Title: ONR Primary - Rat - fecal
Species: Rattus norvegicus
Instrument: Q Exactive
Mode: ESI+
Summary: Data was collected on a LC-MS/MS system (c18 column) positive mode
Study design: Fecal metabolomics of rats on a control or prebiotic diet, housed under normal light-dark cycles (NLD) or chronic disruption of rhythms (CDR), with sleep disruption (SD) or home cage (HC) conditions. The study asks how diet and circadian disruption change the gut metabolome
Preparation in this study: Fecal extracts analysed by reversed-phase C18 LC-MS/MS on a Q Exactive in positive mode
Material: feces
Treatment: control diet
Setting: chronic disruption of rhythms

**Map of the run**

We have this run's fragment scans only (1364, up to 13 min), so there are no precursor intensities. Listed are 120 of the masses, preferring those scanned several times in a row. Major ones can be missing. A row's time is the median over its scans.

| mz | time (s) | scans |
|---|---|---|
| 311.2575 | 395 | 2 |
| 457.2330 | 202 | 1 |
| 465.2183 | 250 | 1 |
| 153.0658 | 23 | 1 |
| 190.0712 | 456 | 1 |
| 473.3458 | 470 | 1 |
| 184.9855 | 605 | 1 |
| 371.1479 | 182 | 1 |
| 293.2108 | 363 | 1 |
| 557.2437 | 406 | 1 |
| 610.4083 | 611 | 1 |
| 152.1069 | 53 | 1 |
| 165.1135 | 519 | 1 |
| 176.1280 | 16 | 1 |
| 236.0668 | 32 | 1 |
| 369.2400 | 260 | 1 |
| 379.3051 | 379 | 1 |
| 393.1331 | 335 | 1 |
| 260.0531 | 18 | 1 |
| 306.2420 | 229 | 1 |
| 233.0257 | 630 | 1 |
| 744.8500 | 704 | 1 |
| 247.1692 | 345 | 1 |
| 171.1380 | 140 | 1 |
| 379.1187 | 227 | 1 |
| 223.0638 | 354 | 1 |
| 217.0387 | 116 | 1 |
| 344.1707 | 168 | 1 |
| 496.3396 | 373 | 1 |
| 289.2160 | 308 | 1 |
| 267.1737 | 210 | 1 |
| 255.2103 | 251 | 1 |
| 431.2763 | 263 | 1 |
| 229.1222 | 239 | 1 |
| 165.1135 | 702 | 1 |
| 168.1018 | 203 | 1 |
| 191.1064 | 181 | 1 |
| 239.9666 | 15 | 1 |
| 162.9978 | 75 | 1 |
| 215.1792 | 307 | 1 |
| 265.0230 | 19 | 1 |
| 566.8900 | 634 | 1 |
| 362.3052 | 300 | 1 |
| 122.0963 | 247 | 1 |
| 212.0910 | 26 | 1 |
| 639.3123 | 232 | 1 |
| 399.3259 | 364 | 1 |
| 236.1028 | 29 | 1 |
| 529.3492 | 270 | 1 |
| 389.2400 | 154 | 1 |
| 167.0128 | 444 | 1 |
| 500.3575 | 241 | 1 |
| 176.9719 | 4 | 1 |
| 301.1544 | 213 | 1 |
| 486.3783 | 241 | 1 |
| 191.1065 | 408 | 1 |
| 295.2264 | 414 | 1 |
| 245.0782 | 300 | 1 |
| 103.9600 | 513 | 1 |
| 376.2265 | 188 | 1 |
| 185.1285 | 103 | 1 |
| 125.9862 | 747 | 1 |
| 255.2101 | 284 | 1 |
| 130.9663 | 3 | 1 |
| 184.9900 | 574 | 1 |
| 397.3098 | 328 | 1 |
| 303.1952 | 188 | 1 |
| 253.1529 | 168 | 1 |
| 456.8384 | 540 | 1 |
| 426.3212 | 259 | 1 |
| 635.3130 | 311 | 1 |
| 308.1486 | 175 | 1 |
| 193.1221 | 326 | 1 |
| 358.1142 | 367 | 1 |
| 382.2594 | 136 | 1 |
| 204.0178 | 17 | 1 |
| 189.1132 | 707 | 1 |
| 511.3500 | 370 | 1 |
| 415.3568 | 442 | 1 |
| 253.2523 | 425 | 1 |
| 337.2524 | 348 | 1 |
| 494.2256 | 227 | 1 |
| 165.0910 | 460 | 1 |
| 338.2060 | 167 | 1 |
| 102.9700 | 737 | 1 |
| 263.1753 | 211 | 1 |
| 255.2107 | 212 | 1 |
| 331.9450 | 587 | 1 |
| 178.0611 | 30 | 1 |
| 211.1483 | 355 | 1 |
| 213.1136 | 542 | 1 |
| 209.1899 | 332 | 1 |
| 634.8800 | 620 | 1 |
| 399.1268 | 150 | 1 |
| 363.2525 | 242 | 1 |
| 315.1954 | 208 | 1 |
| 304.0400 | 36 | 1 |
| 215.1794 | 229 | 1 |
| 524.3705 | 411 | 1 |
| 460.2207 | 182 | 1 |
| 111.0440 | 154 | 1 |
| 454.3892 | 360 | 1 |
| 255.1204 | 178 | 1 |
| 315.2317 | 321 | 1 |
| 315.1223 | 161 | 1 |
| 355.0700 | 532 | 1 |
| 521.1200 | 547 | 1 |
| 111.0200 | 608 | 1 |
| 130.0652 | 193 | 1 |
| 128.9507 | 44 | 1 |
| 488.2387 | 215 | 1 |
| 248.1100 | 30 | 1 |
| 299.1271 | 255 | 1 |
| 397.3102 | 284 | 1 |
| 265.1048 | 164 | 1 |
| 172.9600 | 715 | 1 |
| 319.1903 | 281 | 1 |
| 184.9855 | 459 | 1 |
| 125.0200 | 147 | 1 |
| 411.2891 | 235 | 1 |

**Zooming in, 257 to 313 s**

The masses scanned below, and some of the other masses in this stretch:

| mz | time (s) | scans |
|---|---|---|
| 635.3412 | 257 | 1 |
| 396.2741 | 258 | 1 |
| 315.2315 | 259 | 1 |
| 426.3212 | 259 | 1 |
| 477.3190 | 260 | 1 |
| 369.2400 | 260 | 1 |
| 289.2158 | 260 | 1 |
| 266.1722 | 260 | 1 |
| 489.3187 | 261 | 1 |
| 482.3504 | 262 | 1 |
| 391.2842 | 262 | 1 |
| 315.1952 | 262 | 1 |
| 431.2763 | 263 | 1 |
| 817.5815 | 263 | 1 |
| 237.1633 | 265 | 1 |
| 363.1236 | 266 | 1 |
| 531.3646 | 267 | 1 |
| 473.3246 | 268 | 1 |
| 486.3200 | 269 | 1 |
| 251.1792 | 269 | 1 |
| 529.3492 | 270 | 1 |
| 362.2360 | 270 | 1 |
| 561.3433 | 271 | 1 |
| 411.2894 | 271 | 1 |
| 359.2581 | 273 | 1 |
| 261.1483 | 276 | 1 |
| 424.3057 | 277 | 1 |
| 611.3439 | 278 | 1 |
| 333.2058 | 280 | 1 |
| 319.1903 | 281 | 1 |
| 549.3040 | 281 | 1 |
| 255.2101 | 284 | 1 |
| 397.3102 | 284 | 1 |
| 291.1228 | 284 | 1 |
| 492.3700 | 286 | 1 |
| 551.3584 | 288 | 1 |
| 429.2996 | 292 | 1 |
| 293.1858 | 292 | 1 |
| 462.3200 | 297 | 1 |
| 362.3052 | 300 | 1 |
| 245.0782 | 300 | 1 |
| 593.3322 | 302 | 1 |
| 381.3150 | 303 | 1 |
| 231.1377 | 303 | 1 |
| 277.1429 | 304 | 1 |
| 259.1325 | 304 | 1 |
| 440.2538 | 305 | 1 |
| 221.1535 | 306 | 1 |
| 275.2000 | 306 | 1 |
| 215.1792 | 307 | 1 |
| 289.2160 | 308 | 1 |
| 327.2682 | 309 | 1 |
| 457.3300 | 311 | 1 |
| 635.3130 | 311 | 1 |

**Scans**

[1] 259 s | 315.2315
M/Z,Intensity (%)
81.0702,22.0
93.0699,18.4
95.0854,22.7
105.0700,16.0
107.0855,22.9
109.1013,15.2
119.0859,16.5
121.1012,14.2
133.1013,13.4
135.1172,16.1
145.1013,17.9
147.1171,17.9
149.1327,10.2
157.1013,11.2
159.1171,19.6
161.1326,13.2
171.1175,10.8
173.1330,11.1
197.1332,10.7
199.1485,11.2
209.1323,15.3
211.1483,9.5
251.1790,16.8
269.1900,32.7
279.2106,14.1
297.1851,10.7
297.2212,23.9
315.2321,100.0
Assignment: Tentatively Alfaxalone, CC(=O)C1CCC2C3CCC4CC(O)CCC4(C)C3C(=O)CC12C (C21H32O3, [M+H-H2O]+). Estimated probability 0.51.
Peak formulas, by exact mass:
81.0702 C6H9+
93.0699 C7H9+
95.0854 C7H11+
105.0700 C8H9+
107.0855 C8H11+
109.1013 C8H13+
119.0859 C9H11+ (loss of C12H20O2)
121.1012 C9H13+ (loss of C12H18O2)
133.1013 C10H13+ (loss of C11H18O2)
135.1172 C10H15+ (loss of C11H16O2)
145.1013 C11H13+ (loss of C10H18O2)
147.1171 C11H15+ (loss of C10H16O2)
149.1327 C11H17+ (loss of C10H14O2)
157.1013 C12H13+ (loss of C9H18O2)
159.1171 C12H15+ (loss of C9H16O2)
161.1326 C12H17+ (loss of C9H14O2)
171.1175 C13H15+ (loss of C8H16O2)
173.1330 C13H17+ (loss of C8H14O2)
197.1332 C15H17+ (loss of C6H14O2)
199.1485 C15H19+ (loss of C6H12O2)
211.1483 C16H19+ (loss of C5H12O2)
251.1790 C19H23+
269.1900 C19H25O+ (loss of C2H6O)
279.2106 C21H27+ (loss of 2 H2O)
297.2212 C21H29O+ (loss of H2O)
315.2321 C21H31O2+ (precursor)
Possible structures (probability):
Alfaxalone, CC(=O)C1CCC2C3CCC4CC(O)CCC4(C)C3C(=O)CC12C as [M+H-H2O]+ 0.51
16-Dehydropregnenolone, CC(=O)C1=CCC2C3CC=C4CC(O)CCC4(C)C3CCC12C as [M+H]+ 0.10
CC(=O)C1=CC(O)C2C3CCC4CC(O)CCC4(C)C3CCC12C as [M+H-H2O]+ 0.09
CC(=O)C12OC1CC1C3CCC4CC(O)CCC4(C)C3CCC12C as [M+H-H2O]+ 0.07
other 0.23

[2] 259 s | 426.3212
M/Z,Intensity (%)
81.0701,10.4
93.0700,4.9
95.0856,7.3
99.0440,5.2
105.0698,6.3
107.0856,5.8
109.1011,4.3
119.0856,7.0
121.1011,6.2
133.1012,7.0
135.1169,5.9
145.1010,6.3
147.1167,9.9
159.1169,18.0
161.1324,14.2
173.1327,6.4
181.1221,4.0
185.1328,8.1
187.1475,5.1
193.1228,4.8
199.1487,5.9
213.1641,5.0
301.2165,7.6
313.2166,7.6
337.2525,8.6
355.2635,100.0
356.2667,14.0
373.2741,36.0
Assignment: [M+NH4]+ of C24H40O5, probably Muricholic acid, CC(CCC(=O)O)C1CCC2C3C(O)C(O)C4CC(O)CCC4(C)C3CCC12C. Estimated probability 0.72.
Peak formulas, by exact mass:
81.0701 C6H9+
93.0700 C7H9+
95.0856 C7H11+
99.0440 C5H7O2+
105.0698 C8H9+
107.0856 C8H11+
109.1011 C8H13+
119.0856 C9H11+
121.1011 C9H13+
133.1012 C10H13+
135.1169 C10H15+
145.1010 C11H13+
147.1167 C11H15+
159.1169 C12H15+
161.1324 C12H17+
173.1327 C13H17+
181.1221 C11H17O2+
185.1328 C14H17+
187.1475 C14H19+
193.1228 C12H17O2+
199.1487 C15H19+
213.1641 C16H21+
313.2166 C21H29O2+
337.2525 C24H33O+
355.2635 C24H35O2+
373.2741 C24H37O3+ (loss of 2 H2O + NH3)
Possible structures for C24H40O5 [M+NH4]+ (probability):
Muricholic acid, CC(CCC(=O)O)C1CCC2C3C(O)C(O)C4CC(O)CCC4(C)C3CCC12C 0.72
CC(CCC(=O)O)C1CCC2C3C(O)CC4CC(O)CCC4(C)C3C(O)CC12C 0.05
other 0.23

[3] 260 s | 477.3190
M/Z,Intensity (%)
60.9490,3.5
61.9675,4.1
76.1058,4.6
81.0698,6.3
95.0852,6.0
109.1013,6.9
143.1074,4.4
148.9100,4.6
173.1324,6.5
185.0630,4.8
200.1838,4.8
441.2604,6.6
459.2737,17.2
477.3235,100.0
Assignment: By mass alone: 173.1324 C13H17+, 109.1013 C8H13+, 95.0852 C7H11+, 81.0698 C6H9+. Formula: undetermined. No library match.

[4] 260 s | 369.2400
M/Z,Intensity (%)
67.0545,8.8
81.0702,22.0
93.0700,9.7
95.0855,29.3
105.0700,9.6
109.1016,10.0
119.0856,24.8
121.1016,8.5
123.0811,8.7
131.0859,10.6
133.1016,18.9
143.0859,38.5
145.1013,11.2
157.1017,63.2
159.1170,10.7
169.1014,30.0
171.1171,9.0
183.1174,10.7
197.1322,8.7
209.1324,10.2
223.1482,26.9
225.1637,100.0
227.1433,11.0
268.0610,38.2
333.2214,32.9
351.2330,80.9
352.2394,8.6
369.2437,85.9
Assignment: Best ion formula, uncertain: C24H33O3+. Estimated probability 0.78.
Peak formulas, by exact mass:
67.0545 C5H7+
81.0702 C6H9+
93.0700 C7H9+
95.0855 C7H11+
105.0700 C8H9+
109.1016 C8H13+
119.0856 C9H11+
121.1016 C9H13+
123.0811 C8H11O+
131.0859 C10H11+
133.1016 C10H13+
143.0859 C11H11+
145.1013 C11H13+
157.1017 C12H13+
159.1170 C12H15+
169.1014 C13H13+
171.1171 C13H15+ (loss of C11H18O3)
183.1174 C14H15+ (loss of C10H18O3)
197.1322 C15H17+ (loss of C9H16O3)
209.1324 C16H17+ (loss of C8H16O3)
223.1482 C17H19+ (loss of C7H14O3)
225.1637 C17H21+ (loss of C7H12O3)
227.1433 C16H19O+ (loss of C8H14O2)
333.2214 C24H29O+ (loss of 2 H2O)
351.2330 C24H31O2+ (loss of H2O)
369.2437 C24H33O3+ (precursor)

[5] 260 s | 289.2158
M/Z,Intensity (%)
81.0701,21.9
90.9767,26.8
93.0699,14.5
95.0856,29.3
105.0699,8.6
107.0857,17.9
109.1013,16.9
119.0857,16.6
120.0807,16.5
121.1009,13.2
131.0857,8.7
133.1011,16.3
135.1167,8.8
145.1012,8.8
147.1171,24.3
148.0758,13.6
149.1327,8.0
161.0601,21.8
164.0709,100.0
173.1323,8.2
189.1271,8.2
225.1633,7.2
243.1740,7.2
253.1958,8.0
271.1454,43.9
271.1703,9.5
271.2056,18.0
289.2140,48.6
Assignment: Precursor loses H2O to 271.2056. By mass alone: 173.1323 C13H17+, 149.1327 C11H17+, 147.1171 C11H15+, 145.1012 C11H13+, 135.1167 C10H15+, 133.1011 C10H13+, 131.0857 C10H11+, 121.1009 C9H13+, 119.0857 C9H11+, 109.1013 C8H13+, 107.0857 C8H11+, 105.0699 C8H9+, 95.0856 C7H11+, 93.0699 C7H9+, 81.0701 C6H9+. Formula: undetermined. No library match.

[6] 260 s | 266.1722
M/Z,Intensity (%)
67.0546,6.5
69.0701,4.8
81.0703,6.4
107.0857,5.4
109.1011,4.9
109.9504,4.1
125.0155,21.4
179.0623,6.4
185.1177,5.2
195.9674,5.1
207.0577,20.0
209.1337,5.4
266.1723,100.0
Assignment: Best ion formula, uncertain: C13H25NNaO3+. This ion alone may not settle the call.

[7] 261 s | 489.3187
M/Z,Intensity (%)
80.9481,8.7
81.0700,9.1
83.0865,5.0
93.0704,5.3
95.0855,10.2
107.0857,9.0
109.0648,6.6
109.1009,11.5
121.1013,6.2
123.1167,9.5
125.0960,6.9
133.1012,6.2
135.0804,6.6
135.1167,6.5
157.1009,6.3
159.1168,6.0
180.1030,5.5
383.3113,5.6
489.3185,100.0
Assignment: Ion C27H46NaO6+, likely [M+Na]+ of C27H46O6; structure open. A better scan would help confirm this. Estimated probability 0.91.
Peak formulas, by exact mass:
81.0700 C6H9+
83.0865 C6H11+
93.0704 C7H9+
95.0855 C7H11+
107.0857 C8H11+
109.0648 C7H9O+
109.1009 C8H13+
121.1013 C9H13+
123.1167 C9H15+
125.0960 C8H13O+
133.1012 C10H13+
135.0804 C9H11O+
135.1167 C10H15+
157.1009 C12H13+
159.1168 C12H15+
489.3185 C27H46NaO6+ (precursor)

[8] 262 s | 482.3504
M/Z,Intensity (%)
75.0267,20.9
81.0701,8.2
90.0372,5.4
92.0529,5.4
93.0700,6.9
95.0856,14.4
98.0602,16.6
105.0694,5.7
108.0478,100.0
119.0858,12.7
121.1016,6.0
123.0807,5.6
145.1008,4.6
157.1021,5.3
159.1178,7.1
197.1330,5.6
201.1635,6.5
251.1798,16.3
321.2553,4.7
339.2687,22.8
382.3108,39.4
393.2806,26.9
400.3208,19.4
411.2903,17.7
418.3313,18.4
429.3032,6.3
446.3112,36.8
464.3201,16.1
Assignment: By mass alone: 123.0807 C8H11O+, 121.1016 C9H13+, 119.0858 C9H11+, 105.0694 C8H9+, 98.0602 C5H8NO+, 95.0856 C7H11+, 93.0700 C7H9+, 81.0701 C6H9+. Formula: undetermined. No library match.

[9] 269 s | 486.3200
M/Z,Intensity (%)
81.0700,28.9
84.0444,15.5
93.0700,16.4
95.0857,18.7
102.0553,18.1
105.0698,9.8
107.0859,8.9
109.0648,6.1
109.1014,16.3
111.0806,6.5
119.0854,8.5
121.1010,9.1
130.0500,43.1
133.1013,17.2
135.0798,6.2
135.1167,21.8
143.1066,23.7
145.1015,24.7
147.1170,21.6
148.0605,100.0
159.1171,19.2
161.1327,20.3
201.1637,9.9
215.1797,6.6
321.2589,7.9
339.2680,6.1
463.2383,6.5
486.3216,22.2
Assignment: [M+H-2H2O]+ of C29H47NO7; probably Glu-DCA, CC(CCC(=O)NC(CCC(=O)O)C(=O)O)C1CCC2C3CCC4CC(O)CCC4(C)C3CC(O)C12C or a near isomer. Estimated probability 0.77.
Peak formulas, by exact mass:
81.0700 C6H9+
84.0444 C4H6NO+
93.0700 C7H9+
95.0857 C7H11+
102.0553 C4H8NO2+
105.0698 C8H9+
107.0859 C8H11+
109.0648 C7H9O+
109.1014 C8H13+
111.0806 C7H11O+
119.0854 C9H11+
121.1010 C9H13+
130.0500 C5H8NO3+
133.1013 C10H13+
135.0798 C9H11O+
135.1167 C10H15+
143.1066 C8H15O2+
145.1015 C11H13+
147.1170 C11H15+
148.0605 C5H10NO4+
159.1171 C12H15+
161.1327 C12H17+
201.1637 C15H21+
215.1797 C16H23+
321.2589 C24H33+ (loss of C5H11NO5)
339.2680 C24H35O+ (loss of C5H9NO4)
486.3216 C29H44NO5+ (precursor)
Possible structures for C29H47NO7 [M+H-2H2O]+ (probability):
Glu-DCA, CC(CCC(=O)NC(CCC(=O)O)C(=O)O)C1CCC2C3CCC4CC(O)CCC4(C)C3CC(O)C12C 0.22
Glutamate conjugated chenodeoxycholic acid, CC(CCC(=O)NC(CCC(=O)O)C(=O)O)C1CCC2C3C(O)CC4CC(O)CCC4(C)C3CCC12C 0.20
other 0.58

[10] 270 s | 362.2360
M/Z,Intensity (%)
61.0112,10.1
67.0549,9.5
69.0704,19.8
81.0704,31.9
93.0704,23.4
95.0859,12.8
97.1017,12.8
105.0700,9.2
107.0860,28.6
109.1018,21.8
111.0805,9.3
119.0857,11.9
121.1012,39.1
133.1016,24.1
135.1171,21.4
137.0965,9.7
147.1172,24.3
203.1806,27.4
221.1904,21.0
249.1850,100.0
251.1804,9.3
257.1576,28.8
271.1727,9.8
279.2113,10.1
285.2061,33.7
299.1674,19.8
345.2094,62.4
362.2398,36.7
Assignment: Best ion formula, uncertain: C18H36NO4S+. Estimated probability 0.78.
Peak formulas, by exact mass:
61.0112 C2H5S+
67.0549 C5H7+
69.0704 C5H9+
81.0704 C6H9+
93.0704 C7H9+
95.0859 C7H11+
97.1017 C7H13+
105.0700 C8H9+
107.0860 C8H11+
109.1018 C8H13+
111.0805 C7H11O+
119.0857 C9H11+
121.1012 C9H13+
133.1016 C10H13+
135.1171 C10H15+
137.0965 C9H13O+
147.1172 C11H15+
203.1806 C15H23+
221.1904 C15H25O+
249.1850 C16H25O2+
257.1576 C14H25O2S+ (loss of C4H11NO2)
271.1727 C15H27O2S+ (loss of C3H9NO2)
285.2061 C16H29O4+ (loss of C2H7NS)
299.1674 C16H27O3S+
345.2094 C18H33O4S+ (loss of NH3)
362.2398 C18H36NO4S+ (precursor)

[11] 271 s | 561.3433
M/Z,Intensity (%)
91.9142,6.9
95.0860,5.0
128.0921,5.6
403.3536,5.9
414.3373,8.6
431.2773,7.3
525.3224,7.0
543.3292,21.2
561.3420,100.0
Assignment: Precursor loses 2 H2O to 525.3224. By mass alone: 95.0860 C7H11+. Formula: undetermined. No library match.

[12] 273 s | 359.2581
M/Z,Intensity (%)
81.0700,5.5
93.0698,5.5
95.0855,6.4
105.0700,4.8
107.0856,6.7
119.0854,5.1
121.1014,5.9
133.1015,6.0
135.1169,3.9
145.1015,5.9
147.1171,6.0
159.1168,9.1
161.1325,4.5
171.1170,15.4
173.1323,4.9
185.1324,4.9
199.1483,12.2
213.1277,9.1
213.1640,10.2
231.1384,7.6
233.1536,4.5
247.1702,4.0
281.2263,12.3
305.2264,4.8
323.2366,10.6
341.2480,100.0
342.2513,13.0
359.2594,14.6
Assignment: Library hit: C(C(=O)O)C(C)C1CCC2C3C(O)CC4CC(O)CCC4(C)C3CC(O)C12C; C23H38O5; [M+H-2H2O]+.
Peak formulas, by exact mass:
105.0700 C8H9+
107.0856 C8H11+
119.0854 C9H11+
121.1014 C9H13+
133.1015 C10H13+
135.1169 C10H15+
145.1015 C11H13+
147.1171 C11H15+
159.1168 C12H15+
161.1325 C12H17+ (loss of C11H18O3)
171.1170 C13H15+ (loss of C10H20O3)
173.1323 C13H17+ (loss of C10H18O3)
185.1324 C14H17+ (loss of C9H18O3)
199.1483 C15H19+ (loss of C8H16O3)
213.1277 C15H17O+ (loss of C8H18O2)
213.1640 C16H21+ (loss of C7H14O3)
231.1384 C15H19O2+ (loss of C8H16O)
233.1536 C15H21O2+ (loss of C8H14O)
247.1702 C16H23O2+ (loss of C7H12O)
281.2263 C21H29+ (loss of C2H6O3)
305.2264 C23H29+ (loss of 3 H2O)
323.2366 C23H31O+ (loss of 2 H2O)
341.2480 C23H33O2+ (loss of H2O)
359.2594 C23H35O3+ (precursor)

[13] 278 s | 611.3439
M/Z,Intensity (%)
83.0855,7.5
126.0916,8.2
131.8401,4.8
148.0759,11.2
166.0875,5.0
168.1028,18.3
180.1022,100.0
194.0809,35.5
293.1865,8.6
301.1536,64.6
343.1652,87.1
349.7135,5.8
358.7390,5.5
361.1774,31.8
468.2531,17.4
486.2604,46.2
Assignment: Ion C33H47N4O7+, likely [M+H]+ of C33H46N4O7; structure open. Estimated probability 0.94.
Peak formulas, by exact mass:
83.0855 C6H11+
126.0916 C7H12NO+
148.0759 C9H10NO+
168.1028 C9H14NO2+
180.1022 C10H14NO2+
194.0809 C10H12NO3+
293.1865 C16H25N2O3+
343.1652 C19H23N2O4+
361.1774 C19H25N2O5+
468.2531 C31H34NO3+
486.2604 C26H36N3O6+ (loss of C7H11NO)

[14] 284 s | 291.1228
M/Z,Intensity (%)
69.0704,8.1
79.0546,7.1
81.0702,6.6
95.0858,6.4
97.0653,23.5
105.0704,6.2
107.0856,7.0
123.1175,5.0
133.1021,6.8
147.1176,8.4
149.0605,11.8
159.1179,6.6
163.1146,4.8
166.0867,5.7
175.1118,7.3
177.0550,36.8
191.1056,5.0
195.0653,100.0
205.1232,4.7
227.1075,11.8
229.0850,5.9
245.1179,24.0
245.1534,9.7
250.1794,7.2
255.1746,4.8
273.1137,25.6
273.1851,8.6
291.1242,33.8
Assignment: Ion C16H19O5+, likely [M+H]+ of C16H18O5; structure open. Estimated probability 0.78.
Peak formulas, by exact mass:
69.0704 C5H9+
79.0546 C6H7+
81.0702 C6H9+
95.0858 C7H11+ (loss of C9H8O5)
97.0653 C6H9O+ (loss of C10H10O4)
105.0704 C8H9+ (loss of C8H10O5)
107.0856 C8H11+ (loss of C8H8O5)
123.1175 C9H15+ (loss of C7H4O5)
133.1021 C10H13+ (loss of C6H6O5)
147.1176 C11H15+ (loss of C5H4O5)
149.0605 C9H9O2+ (loss of C7H10O3)
159.1179 C12H15+ (loss of C4H4O5)
175.1118 C12H15O+ (loss of C4H4O4)
177.0550 C10H9O3+ (loss of C6H10O2)
195.0653 C10H11O4+ (loss of C6H8O)
205.1232 C13H17O2+ (loss of C3H2O3)
227.1075 C15H15O2+ (loss of CH2O2 + H2O)
245.1179 C15H17O3+ (loss of CH2O2)
291.1242 C16H19O5+ (precursor)

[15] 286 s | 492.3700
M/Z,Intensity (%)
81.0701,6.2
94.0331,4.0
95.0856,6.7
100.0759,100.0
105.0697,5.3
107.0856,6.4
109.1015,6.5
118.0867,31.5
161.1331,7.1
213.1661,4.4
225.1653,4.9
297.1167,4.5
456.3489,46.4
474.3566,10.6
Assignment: [M+H]+ of C29H49NO5; a weak lead is Val-DCA, CC(C)C(NC(=O)CCC(C)C1CCC2C3CCC4CC(O)CCC4(C)C3CC(O)C12C)C(=O)O or something close to it. Estimated probability 0.69.
Peak formulas, by exact mass:
81.0701 C6H9+
95.0856 C7H11+
100.0759 C5H10NO+
105.0697 C8H9+
107.0856 C8H11+
109.1015 C8H13+
118.0867 C5H12NO2+
161.1331 C12H17+
456.3489 C29H46NO3+ (loss of 2 H2O)
474.3566 C29H48NO4+ (loss of H2O)

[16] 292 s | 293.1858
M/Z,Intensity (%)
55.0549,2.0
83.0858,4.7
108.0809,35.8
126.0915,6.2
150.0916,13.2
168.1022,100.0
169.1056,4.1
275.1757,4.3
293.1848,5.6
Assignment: Composition C16H25N2O3+; not identified further. Estimated probability 0.98.
Peak formulas, by exact mass:
83.0858 C6H11+
108.0809 C7H10N+ (loss of C9H15NO3)
126.0915 C7H12NO+ (loss of C9H13NO2)
150.0916 C9H12NO+ (loss of C7H13NO2)
168.1022 C9H14NO2+ (loss of C7H11NO)
275.1757 C16H23N2O2+ (loss of H2O)
293.1848 C16H25N2O3+ (precursor)

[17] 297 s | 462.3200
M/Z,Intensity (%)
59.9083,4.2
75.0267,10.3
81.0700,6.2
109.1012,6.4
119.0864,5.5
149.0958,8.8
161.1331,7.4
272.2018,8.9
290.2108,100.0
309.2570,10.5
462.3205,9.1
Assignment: Best ion formula, uncertain: C27H44NO5+. Estimated probability 0.60.
Peak formulas, by exact mass:
81.0700 C6H9+
109.1012 C8H13+
119.0864 C9H11+
149.0958 C10H13O+
161.1331 C12H17+
272.2018 C18H26NO+ (loss of C9H18O4)
290.2108 C18H28NO2+ (loss of C9H16O3)
309.2570 C23H33+ (loss of C4H11NO5)
462.3205 C27H44NO5+ (precursor)

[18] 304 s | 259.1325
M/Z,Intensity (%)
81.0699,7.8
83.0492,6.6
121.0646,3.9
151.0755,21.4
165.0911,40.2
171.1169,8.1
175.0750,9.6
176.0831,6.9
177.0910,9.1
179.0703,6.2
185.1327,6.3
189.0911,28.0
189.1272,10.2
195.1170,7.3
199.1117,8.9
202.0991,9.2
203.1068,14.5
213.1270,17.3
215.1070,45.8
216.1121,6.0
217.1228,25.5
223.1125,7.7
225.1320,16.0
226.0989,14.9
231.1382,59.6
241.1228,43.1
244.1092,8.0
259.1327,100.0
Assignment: Composition C16H19O3+; not identified further. Estimated probability 1.00.
Peak formulas, by exact mass:
81.0699 C6H9+ (loss of C10H10O3)
83.0492 C5H7O+ (loss of C11H12O2)
121.0646 C8H9O+ (loss of C8H10O2)
151.0755 C9H11O2+ (loss of C7H8O)
165.0911 C10H13O2+ (loss of C6H6O)
171.1169 C13H15+ (loss of C3H4O3)
175.0750 C11H11O2+ (loss of C5H8O)
176.0831 C11H12O2+•
177.0910 C11H13O2+ (loss of C5H6O)
179.0703 C10H11O3+ (loss of C6H8)
185.1327 C14H17+ (loss of C2H2O3)
189.0911 C12H13O2+ (loss of C4H6O)
189.1272 C13H17O+ (loss of C3H2O2)
195.1170 C15H15+ (loss of CH2O2 + H2O)
199.1117 C14H15O+ (loss of C2H4O2)
202.0991 C13H14O2+•
203.1068 C13H15O2+ (loss of C3H4O)
213.1270 C15H17O+ (loss of CH2O2)
215.1070 C14H15O2+ (loss of C2H4O)
217.1228 C14H17O2+ (loss of C2H2O)
223.1125 C16H15O+ (loss of 2 H2O)
226.0989 C15H14O2+•
231.1382 C15H19O2+ (loss of CO)
241.1228 C16H17O2+ (loss of H2O)
244.1092 C15H16O3+•
259.1327 C16H19O3+ (precursor)

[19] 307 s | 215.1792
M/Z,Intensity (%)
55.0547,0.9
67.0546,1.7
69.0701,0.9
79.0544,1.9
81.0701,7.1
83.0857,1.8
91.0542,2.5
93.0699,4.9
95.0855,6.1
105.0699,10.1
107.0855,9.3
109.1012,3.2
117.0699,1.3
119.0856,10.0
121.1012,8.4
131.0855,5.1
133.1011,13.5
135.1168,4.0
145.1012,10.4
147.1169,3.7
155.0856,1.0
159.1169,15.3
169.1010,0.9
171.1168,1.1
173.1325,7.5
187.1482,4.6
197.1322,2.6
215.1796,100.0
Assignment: Composition C16H23+; not identified further. May be an in-source fragment. Estimated probability 1.00.
Peak formulas, by exact mass:
55.0547 C4H7+ (loss of C12H16)
67.0546 C5H7+ (loss of C11H16)
69.0701 C5H9+ (loss of C11H14)
79.0544 C6H7+ (loss of C10H16)
81.0701 C6H9+ (loss of C10H14)
83.0857 C6H11+ (loss of C10H12)
91.0542 C7H7+ (loss of C9H16)
93.0699 C7H9+ (loss of C9H14)
95.0855 C7H11+ (loss of C9H12)
105.0699 C8H9+ (loss of C8H14)
107.0855 C8H11+ (loss of C8H12)
109.1012 C8H13+ (loss of C8H10)
117.0699 C9H9+ (loss of C7H14)
119.0856 C9H11+ (loss of C7H12)
121.1012 C9H13+ (loss of C7H10)
131.0855 C10H11+ (loss of C6H12)
133.1011 C10H13+ (loss of C6H10)
135.1168 C10H15+ (loss of C6H8)
145.1012 C11H13+ (loss of C5H10)
147.1169 C11H15+ (loss of C5H8)
159.1169 C12H15+ (loss of C4H8)
171.1168 C13H15+ (loss of C3H8)
173.1325 C13H17+ (loss of C3H6)
187.1482 C14H19+ (loss of C2H4)
215.1796 C16H23+ (precursor)

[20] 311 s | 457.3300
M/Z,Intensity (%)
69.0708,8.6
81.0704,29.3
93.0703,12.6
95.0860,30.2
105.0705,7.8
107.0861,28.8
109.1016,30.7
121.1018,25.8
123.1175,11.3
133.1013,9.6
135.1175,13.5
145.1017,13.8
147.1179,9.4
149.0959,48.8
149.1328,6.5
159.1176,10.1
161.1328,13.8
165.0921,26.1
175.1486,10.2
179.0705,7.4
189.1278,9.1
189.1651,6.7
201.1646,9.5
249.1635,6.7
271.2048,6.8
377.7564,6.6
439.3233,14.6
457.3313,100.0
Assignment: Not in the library, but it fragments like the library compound (CC(=CCCC(C)C1CCC2(C)C3=CCC4C(C)(C)C(=O)CCC4(C)C3CCC12C)C(=O)O) offset by +1.9793 = +O -CH2. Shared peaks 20, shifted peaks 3. Ion C29H45O4+, neutral C29H44O4. The scaffold is a hypothesis.
Peak formulas, by exact mass:
69.0708 C5H9+
81.0704 C6H9+
93.0703 C7H9+
95.0860 C7H11+
105.0705 C8H9+
107.0861 C8H11+
109.1016 C8H13+
121.1018 C9H13+
123.1175 C9H15+
133.1013 C10H13+
135.1175 C10H15+
145.1017 C11H13+
147.1179 C11H15+
149.0959 C10H13O+
149.1328 C11H17+
159.1176 C12H15+
161.1328 C12H17+
175.1486 C13H19+
189.1278 C13H17O+
201.1646 C15H21+
457.3313 C29H45O4+ (precursor)

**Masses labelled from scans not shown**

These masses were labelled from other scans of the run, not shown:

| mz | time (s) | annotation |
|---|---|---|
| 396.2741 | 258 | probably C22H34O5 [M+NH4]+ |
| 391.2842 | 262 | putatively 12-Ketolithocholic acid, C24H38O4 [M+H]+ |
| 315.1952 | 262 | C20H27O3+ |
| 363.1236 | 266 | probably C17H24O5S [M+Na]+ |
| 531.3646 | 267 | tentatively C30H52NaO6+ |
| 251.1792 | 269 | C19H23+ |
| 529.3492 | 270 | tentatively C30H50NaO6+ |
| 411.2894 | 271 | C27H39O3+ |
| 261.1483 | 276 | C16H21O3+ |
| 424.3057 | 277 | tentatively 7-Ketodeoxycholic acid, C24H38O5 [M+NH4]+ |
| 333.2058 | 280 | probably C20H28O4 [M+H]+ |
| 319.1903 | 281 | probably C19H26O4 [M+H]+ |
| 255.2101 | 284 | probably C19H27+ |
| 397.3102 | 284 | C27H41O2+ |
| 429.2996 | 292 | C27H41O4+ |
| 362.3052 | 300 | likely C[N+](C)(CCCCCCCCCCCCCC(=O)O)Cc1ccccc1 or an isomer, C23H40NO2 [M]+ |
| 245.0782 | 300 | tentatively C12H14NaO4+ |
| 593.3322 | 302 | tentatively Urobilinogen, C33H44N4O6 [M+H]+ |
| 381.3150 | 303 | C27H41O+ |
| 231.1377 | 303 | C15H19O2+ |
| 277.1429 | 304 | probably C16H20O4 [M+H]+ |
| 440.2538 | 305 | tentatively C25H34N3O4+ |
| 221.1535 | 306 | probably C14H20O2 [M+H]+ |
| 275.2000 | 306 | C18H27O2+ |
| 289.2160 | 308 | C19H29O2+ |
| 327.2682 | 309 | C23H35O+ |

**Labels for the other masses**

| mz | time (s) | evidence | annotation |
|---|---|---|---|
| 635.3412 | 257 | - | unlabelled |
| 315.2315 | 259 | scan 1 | tentatively Alfaxalone, C21H32O3 [M+H-H2O]+ |
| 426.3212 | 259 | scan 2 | likely Muricholic acid, C24H40O5 [M+NH4]+ |
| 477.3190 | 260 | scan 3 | unlabelled |
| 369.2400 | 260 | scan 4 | tentatively C24H33O3+ |
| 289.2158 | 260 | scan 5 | unlabelled |
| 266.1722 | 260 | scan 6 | tentatively C13H25NNaO3+ |
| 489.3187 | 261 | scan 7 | probably C27H46O6 [M+Na]+ |
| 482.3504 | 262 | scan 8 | unlabelled |
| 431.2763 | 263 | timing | probably [M+Na]+ of the molecule that gives 426.3212 (likely Muricholic acid) |
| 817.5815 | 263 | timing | probably [2M+H]+ of the molecule that gives 426.3212 (likely Muricholic acid) |
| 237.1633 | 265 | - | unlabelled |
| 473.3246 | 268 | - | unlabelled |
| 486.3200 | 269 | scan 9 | likely Glu-DCA or an isomer, C29H47NO7 [M+H-2H2O]+ |
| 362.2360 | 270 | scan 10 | tentatively C18H36NO4S+ |
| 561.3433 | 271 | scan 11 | unlabelled |
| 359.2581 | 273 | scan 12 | putatively CC(CC(=O)O)C1CCC2C3C(O)CC4CC(O)CCC4(C)C3CC(O)C12C, C23H38O5 [M+H-2H2O]+ |
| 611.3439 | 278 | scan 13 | probably C33H46N4O7 [M+H]+ |
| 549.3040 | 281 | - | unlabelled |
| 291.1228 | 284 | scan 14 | probably C16H18O5 [M+H]+ |
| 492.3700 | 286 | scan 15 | tentatively Val-DCA or an isomer, C29H49NO5 [M+H]+ |
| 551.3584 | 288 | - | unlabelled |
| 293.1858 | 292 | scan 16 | C16H25N2O3+ |
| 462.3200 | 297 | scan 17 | tentatively C27H44NO5+ |
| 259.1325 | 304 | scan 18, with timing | probably [M+H-H2O]+ of the molecule that gives 277.1429 (C16H20O4) |
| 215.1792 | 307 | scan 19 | C16H23+ |
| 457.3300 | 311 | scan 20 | C29H45O4+ |
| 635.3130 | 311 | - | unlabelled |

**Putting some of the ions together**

- At 259 s, 3 masses probably come from one molecule, likely Muricholic acid (C24H40O5): 426.3212 [M+NH4]+, 431.2763 [M+Na]+ and 817.5815 [2M+H]+.
- At 304 s, 2 masses probably come from one molecule, C16H20O4: 277.1429 [M+H]+ and 259.1325 [M+H-H2O]+.